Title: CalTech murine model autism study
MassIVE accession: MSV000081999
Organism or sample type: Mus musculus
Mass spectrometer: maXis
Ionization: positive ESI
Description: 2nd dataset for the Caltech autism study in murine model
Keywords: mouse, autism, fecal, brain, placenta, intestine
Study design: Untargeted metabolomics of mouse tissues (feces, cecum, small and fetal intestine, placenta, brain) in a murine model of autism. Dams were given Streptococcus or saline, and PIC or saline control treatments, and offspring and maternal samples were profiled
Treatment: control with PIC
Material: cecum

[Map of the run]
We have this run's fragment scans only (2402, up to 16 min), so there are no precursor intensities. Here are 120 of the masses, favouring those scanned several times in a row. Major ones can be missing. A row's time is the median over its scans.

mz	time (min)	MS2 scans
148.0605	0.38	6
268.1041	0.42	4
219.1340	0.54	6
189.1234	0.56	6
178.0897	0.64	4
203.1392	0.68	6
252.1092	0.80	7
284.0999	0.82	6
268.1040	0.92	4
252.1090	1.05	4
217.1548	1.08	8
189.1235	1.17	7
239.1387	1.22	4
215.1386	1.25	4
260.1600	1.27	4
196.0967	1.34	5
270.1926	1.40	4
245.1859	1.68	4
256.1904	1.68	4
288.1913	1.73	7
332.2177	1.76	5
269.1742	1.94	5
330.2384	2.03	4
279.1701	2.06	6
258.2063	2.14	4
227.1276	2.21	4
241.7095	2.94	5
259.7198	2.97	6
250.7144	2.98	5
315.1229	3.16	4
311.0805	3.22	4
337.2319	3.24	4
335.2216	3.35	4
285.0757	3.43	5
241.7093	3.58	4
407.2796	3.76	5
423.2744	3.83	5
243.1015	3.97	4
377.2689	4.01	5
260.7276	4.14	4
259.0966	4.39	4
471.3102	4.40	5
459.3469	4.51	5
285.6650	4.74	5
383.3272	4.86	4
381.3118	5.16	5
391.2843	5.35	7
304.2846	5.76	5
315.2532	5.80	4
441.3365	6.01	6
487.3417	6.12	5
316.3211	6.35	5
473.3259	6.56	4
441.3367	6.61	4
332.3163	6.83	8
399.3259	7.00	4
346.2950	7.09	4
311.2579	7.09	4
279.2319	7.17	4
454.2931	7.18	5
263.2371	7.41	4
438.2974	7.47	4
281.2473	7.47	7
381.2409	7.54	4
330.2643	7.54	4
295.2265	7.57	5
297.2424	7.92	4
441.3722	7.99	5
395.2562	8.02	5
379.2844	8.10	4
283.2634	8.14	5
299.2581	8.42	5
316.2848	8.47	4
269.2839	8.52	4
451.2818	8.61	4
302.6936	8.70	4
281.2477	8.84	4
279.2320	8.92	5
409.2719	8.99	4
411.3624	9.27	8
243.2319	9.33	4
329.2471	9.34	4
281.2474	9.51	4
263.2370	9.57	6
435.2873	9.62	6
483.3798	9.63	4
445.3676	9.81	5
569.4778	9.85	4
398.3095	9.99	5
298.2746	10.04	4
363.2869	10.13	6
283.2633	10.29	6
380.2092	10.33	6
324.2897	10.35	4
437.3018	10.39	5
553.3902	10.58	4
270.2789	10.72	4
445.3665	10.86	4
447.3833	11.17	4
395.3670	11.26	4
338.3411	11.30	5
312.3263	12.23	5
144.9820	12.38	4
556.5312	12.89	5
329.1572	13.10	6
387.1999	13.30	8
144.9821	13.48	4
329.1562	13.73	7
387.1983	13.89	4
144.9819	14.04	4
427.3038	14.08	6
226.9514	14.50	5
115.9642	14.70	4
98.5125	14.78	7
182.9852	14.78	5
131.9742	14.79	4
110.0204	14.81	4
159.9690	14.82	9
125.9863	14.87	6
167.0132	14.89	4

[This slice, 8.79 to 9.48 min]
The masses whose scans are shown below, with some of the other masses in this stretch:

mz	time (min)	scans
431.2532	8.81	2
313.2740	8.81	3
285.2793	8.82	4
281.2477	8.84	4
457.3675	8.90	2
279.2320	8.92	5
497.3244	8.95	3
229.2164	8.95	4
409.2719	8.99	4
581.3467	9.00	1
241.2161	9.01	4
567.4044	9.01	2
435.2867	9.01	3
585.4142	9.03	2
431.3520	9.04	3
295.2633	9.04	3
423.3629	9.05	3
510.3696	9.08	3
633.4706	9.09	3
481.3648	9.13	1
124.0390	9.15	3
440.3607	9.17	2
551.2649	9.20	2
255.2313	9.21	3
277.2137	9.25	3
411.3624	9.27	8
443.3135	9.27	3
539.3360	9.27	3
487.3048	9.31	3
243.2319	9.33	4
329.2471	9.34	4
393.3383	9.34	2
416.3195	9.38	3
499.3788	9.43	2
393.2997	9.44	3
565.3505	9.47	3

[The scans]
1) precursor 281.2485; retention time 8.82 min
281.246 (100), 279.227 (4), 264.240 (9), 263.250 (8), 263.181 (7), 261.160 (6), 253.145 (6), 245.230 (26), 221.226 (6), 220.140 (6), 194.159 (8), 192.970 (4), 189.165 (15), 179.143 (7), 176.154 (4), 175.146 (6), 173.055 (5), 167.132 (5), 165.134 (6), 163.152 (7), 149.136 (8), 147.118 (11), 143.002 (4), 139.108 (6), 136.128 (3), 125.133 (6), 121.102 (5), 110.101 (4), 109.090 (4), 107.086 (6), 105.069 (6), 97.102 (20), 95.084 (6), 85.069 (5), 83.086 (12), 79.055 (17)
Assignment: Best ion formula, uncertain: C18H33O2+.

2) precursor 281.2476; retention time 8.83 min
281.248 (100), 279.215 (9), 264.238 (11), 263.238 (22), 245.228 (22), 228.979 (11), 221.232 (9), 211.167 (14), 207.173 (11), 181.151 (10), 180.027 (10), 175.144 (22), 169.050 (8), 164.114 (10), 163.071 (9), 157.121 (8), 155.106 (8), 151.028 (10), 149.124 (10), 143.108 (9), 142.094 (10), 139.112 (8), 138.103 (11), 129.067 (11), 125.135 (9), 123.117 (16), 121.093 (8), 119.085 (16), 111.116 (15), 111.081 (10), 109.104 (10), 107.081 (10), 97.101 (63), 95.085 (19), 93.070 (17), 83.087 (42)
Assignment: Ion formula C18H33O2+; adduct and structure open.
Peaks: 83.087: C6H11+; 93.070: C7H9+; 95.085: C7H11+; 97.101: C7H13+; 111.081: C7H11O+; 111.116: C8H15+; 119.085: C9H11+; 123.117: C9H15+; 139.112: C9H15O+; 143.108: C8H15O2+; 155.106: C9H15O2+; 157.121: C9H17O2+; 207.173: C14H23O+ (loss of C4H10O); 245.228: C18H29+ (loss of 2 H2O); 263.238: C18H31O+ (loss of H2O); 281.248: C18H33O2+ precursor

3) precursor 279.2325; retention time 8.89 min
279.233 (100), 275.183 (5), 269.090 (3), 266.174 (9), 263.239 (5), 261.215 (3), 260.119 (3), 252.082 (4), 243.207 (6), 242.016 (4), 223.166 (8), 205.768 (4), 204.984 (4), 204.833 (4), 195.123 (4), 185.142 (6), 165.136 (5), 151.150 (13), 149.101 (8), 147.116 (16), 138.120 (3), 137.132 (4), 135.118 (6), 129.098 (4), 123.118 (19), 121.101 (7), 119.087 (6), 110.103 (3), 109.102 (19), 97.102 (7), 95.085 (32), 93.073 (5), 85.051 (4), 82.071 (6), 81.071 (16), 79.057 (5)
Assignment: Ion formula C18H31O2+; adduct and structure open.
Peaks: 81.071: C6H9+; 95.085: C7H11+; 97.102: C7H13+; 109.102: C8H13+; 119.087: C9H11+; 121.101: C9H13+; 123.118: C9H15+; 135.118: C10H15+; 137.132: C10H17+; 147.116: C11H15+; 279.233: C18H31O2+ precursor

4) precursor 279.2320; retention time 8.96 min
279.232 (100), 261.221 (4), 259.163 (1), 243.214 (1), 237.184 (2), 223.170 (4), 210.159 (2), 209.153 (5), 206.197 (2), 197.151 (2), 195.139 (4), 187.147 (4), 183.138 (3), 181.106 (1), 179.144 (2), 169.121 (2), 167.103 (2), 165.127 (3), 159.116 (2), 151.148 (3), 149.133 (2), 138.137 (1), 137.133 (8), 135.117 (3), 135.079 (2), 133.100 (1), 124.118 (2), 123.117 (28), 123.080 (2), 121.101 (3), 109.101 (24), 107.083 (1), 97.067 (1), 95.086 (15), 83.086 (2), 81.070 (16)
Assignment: Ion C18H31O2+, likely [M+H]+ of C18H30O2; structure open. Likely class: Fatty Acyls.
Peaks: 81.070: C6H9+; 83.086: C6H11+; 95.086: C7H11+; 109.101: C8H13+; 121.101: C9H13+; 123.080: C8H11O+; 123.117: C9H15+; 133.100: C10H13+; 135.117: C10H15+; 137.133: C10H17+; 149.133: C11H17+; 151.148: C11H19+; 165.127: C11H17O+; 169.121: C10H17O2+; 179.144: C12H19O+; 183.138: C11H19O2+ (loss of C7H12); 195.139: C12H19O2+ (loss of C6H12); 209.153: C13H21O2+ (loss of C5H10); 223.170: C14H23O2+ (loss of C4H8); 237.184: C15H25O2+ (loss of C3H6); 261.221: C18H29O+ (loss of H2O); 279.232: C18H31O2+ precursor

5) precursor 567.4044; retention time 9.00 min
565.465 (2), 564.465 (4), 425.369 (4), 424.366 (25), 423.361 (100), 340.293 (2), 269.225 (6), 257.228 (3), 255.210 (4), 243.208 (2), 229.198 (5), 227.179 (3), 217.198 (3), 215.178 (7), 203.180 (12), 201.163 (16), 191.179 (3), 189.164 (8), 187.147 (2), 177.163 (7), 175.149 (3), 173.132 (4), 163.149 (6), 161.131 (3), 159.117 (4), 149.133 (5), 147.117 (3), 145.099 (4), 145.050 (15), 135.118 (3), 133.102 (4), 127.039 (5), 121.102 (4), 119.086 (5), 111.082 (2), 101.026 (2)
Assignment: Best ion formula, uncertain: C36H55O5+. Likely class: Prenol lipids.
Peaks: 119.086: C9H11+; 121.102: C9H13+; 127.039: C6H7O3+; 133.102: C10H13+; 145.050: C6H9O4+; 149.133: C11H17+; 159.117: C12H15+; 163.149: C12H19+; 173.132: C13H17+; 177.163: C13H21+; 189.164: C14H21+; 201.163: C15H21+; 203.180: C15H23+; 215.178: C16H23+; 269.225: C20H29+; 423.361: C30H47O+
Ranked candidates for C36H56O6 [M+H-H2O]+: CC1=C(O)C(=O)CC(OC2CC(C)(C)CC3C4=CCC5C6(C)CCC(O)C(C)(CO)C6CCC5(C)C4(C)CCC23C)O1 0.14; something else 0.86

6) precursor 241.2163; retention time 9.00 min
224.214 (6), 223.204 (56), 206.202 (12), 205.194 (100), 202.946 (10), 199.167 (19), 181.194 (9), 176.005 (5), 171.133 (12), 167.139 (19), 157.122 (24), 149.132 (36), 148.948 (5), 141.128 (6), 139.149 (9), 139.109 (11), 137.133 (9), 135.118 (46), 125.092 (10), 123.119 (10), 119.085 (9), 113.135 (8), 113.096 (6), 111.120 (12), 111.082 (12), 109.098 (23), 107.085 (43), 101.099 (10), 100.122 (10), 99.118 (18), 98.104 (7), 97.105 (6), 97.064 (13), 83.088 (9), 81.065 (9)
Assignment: Ion formula C15H29O2+; adduct and structure open.
Peaks: 97.064: C6H9O+; 107.085: C8H11+; 113.096: C7H13O+; 119.085: C9H11+; 137.133: C10H17+; 139.149: C10H19+; 141.128: C9H17O+; 157.122: C9H17O2+ (loss of C6H12); 181.194: C13H25+ (loss of C2H4O2); 205.194: C15H25+ (loss of 2 H2O); 223.204: C15H27O+ (loss of H2O)

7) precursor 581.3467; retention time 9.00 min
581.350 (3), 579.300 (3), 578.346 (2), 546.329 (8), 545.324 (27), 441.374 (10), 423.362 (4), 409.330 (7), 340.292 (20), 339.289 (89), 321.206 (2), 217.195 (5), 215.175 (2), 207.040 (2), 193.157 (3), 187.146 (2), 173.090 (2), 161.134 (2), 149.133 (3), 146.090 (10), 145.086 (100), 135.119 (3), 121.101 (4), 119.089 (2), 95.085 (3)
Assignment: Ion C28H54O10P+, likely [M+H]+ of C28H53O10P; structure open.
Peaks: 121.101: C9H13+; 145.086: C7H13O3+; 217.195: C16H25+; 339.289: C21H39O3+; 409.330: C25H45O4+; 545.324: C28H50O8P+ (loss of 2 H2O); 581.350: C28H54O10P+ precursor

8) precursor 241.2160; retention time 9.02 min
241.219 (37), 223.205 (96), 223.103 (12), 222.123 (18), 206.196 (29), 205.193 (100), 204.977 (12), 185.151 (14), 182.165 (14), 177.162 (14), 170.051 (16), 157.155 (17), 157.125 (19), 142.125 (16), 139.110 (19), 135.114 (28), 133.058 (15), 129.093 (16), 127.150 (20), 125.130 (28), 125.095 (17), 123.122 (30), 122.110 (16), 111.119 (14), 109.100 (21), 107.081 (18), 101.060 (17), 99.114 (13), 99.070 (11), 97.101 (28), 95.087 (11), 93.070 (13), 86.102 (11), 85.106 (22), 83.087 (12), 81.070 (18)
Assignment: Ion formula C15H29O2+; adduct and structure open. Some main peaks are unassigned, so the spectrum may be mixed.

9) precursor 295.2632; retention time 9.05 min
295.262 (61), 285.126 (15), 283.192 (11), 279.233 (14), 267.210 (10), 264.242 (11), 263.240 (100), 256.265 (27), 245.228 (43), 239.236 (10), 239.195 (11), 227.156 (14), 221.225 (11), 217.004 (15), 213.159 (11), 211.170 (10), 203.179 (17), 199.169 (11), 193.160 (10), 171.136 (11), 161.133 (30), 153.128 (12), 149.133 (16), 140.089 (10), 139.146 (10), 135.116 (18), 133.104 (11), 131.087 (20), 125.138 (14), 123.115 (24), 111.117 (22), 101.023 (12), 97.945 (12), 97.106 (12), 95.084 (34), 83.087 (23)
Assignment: Ion formula C19H35O2+; adduct and structure open.

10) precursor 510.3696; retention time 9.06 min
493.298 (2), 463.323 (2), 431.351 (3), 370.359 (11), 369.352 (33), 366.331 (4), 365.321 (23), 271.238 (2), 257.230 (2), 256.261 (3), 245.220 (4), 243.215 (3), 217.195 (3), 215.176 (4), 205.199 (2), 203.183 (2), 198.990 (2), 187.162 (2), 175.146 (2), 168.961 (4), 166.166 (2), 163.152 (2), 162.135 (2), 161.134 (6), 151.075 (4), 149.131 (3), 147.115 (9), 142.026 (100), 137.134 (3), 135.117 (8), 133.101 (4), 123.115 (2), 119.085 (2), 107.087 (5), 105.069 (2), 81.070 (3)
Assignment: [M+H]+ of C29H52NO4P; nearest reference CC(C)CCCC(C)C1CCC2C3CC=C4CC(OP(=O)(O)OCCN)CCC4(C)C3CCC12C, or a close isomer.
Peaks: 81.070: C6H9+; 105.069: C8H9+; 119.085: C9H11+; 133.101: C10H13+; 135.117: C10H15+; 142.026: C2H9NO4P+; 217.195: C16H25+; 369.352: C27H45+

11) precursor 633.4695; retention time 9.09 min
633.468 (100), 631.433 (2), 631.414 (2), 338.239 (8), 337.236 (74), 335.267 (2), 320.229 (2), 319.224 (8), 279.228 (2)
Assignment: Best ion formula, uncertain: C36H66NaO7+.
Ranked candidates for C36H66O7 [M+Na]+: CCCCCC=CCC(O)C(O)CCCCCCCC(=O)OC(CCCCCCCC(=O)O)C(O)CC=CCCCCC (in silico) 0.06; CCCCCC=CCC(O)C(O)CCCCCCCC(=O)OC(CC=CCCCCC)C(O)CCCCCCCC(=O)O (in silico) 0.03; CCCCCCC(O)CC=CCCCCCCC(O)C(=O)OC(CCCCCCC=CCC(O)CCCCCC)C(=O)O (in silico) 0.03; something else 0.88

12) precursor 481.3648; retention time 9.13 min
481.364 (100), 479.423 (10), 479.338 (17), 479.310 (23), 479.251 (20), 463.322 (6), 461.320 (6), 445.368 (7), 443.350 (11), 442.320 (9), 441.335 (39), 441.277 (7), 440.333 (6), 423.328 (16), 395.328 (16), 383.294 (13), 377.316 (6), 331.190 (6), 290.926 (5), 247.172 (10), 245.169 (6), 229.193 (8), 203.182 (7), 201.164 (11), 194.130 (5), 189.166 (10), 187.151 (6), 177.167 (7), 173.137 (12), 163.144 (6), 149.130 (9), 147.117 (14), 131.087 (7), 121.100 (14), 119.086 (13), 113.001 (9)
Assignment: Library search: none. No confident formula. Small ions: 147.117 C11H15+, 131.087 C10H11+, 119.086 C9H11+.

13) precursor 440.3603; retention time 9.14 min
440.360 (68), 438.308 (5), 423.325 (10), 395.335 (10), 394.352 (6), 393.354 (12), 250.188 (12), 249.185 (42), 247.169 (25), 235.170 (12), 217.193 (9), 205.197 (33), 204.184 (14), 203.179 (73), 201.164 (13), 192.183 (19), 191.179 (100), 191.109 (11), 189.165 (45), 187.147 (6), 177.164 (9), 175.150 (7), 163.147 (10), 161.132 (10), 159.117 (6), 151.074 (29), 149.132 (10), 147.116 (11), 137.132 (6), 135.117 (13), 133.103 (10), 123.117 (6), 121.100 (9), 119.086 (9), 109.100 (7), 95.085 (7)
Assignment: Best ion formula, uncertain: C30H47O2+. The selected precursor is its M+1 isotope peak.

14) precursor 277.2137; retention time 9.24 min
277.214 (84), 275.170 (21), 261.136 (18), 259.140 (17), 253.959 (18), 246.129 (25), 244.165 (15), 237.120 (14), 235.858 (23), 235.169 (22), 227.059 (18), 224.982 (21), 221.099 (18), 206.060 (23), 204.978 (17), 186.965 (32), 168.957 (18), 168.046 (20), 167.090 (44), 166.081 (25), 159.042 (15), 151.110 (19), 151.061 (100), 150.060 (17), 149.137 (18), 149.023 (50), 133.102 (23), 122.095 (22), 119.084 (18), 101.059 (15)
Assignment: Ion formula C16H30NaO2+; adduct and structure open. This ion alone may not settle the call. Some main peaks are unassigned, so the spectrum may be mixed.

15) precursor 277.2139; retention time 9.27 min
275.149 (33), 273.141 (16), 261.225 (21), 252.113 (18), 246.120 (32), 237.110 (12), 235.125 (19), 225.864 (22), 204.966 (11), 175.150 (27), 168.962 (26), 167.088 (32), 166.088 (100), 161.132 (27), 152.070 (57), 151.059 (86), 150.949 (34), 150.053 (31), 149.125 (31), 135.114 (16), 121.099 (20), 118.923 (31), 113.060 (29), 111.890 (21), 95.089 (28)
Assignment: Ion formula C16H30NaO2+; adduct and structure open. This ion alone may not settle the call. Some main peaks are unassigned, so the spectrum may be mixed.

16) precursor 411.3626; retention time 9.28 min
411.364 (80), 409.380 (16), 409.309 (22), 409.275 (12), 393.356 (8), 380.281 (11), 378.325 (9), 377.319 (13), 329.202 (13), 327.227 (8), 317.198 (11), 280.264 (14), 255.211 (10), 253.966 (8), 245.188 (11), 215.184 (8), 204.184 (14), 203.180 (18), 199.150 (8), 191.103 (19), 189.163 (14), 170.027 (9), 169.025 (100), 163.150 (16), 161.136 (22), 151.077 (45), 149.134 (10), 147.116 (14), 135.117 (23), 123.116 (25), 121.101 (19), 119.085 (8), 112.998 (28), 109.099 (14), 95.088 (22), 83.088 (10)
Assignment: Best ion formula, uncertain: C29H47O+. Some main peaks are unassigned, so the spectrum may be mixed.

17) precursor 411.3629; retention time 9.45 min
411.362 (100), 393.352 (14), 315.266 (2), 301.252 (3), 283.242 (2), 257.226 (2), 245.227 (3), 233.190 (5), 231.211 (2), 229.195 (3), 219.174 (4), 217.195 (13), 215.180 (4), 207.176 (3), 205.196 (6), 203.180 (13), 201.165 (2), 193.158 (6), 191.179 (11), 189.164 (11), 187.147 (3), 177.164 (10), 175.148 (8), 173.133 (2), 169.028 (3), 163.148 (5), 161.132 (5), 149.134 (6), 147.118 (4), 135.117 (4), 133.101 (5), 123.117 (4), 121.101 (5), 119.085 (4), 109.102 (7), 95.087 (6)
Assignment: Ion formula C29H47O+; adduct and structure open. Likely class: Prenol lipids.
Peaks: 95.087: C7H11+; 109.102: C8H13+; 119.085: C9H11+; 121.101: C9H13+; 123.117: C9H15+; 133.101: C10H13+; 135.117: C10H15+; 147.118: C11H15+; 149.134: C11H17+; 161.132: C12H17+; 163.148: C12H19+; 173.133: C13H17+; 175.148: C13H19+; 177.164: C13H21+; 187.147: C14H19+; 189.164: C14H21+; 191.179: C14H23+; 193.158: C13H21O+; 201.165: C15H21+; 203.180: C15H23+; 205.196: C15H25+; 215.180: C16H23+; 217.195: C16H25+; 219.174: C15H23O+; 229.195: C17H25+; 231.211: C17H27+; 233.190: C16H25O+; 245.227: C18H29+; 257.226: C19H29+; 283.242: C21H31+; 301.252: C21H33O+; 315.266: C22H35O+ (loss of C7H12); 393.352: C29H45+ (loss of H2O); 411.362: C29H47O+ precursor

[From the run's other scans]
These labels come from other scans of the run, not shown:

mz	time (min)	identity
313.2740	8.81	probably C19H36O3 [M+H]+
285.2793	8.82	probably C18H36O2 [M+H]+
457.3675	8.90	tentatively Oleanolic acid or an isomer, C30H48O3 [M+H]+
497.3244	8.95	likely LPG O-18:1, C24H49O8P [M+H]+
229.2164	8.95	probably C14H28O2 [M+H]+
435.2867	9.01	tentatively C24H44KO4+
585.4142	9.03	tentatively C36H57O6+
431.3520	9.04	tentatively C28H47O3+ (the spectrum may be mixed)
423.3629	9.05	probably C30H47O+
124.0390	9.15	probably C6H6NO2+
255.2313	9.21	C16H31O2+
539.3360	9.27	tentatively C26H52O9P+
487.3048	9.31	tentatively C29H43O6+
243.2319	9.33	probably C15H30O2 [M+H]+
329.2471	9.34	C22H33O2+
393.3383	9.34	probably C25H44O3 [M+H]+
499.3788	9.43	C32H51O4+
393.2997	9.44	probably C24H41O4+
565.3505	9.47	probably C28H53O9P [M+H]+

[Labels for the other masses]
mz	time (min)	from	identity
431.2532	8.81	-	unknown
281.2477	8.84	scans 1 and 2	tentatively C18H33O2+
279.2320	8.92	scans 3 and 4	probably C18H30O2 [M+H]+
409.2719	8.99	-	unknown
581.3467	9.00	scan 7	probably C28H53O10P [M+H]+
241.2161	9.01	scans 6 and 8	C15H29O2+
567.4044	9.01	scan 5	tentatively C36H55O5+
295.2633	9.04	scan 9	probably C19H35O2+
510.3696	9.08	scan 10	tentatively CC(C)CCCC(C)C1CCC2C3CC=C4CC(OP(=O)(O)OCCN)CCC4(C)C3CCC12C or an isomer, C29H52NO4P [M+H]+
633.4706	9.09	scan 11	tentatively C36H66NaO7+
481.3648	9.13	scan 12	unknown
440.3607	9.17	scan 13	perhaps an isotope peak of C30H47O2+
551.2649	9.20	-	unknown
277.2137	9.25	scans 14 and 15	probably C16H30NaO2+ (the spectrum may be mixed)
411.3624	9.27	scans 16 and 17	tentatively C29H47O+ (the spectrum may be mixed)
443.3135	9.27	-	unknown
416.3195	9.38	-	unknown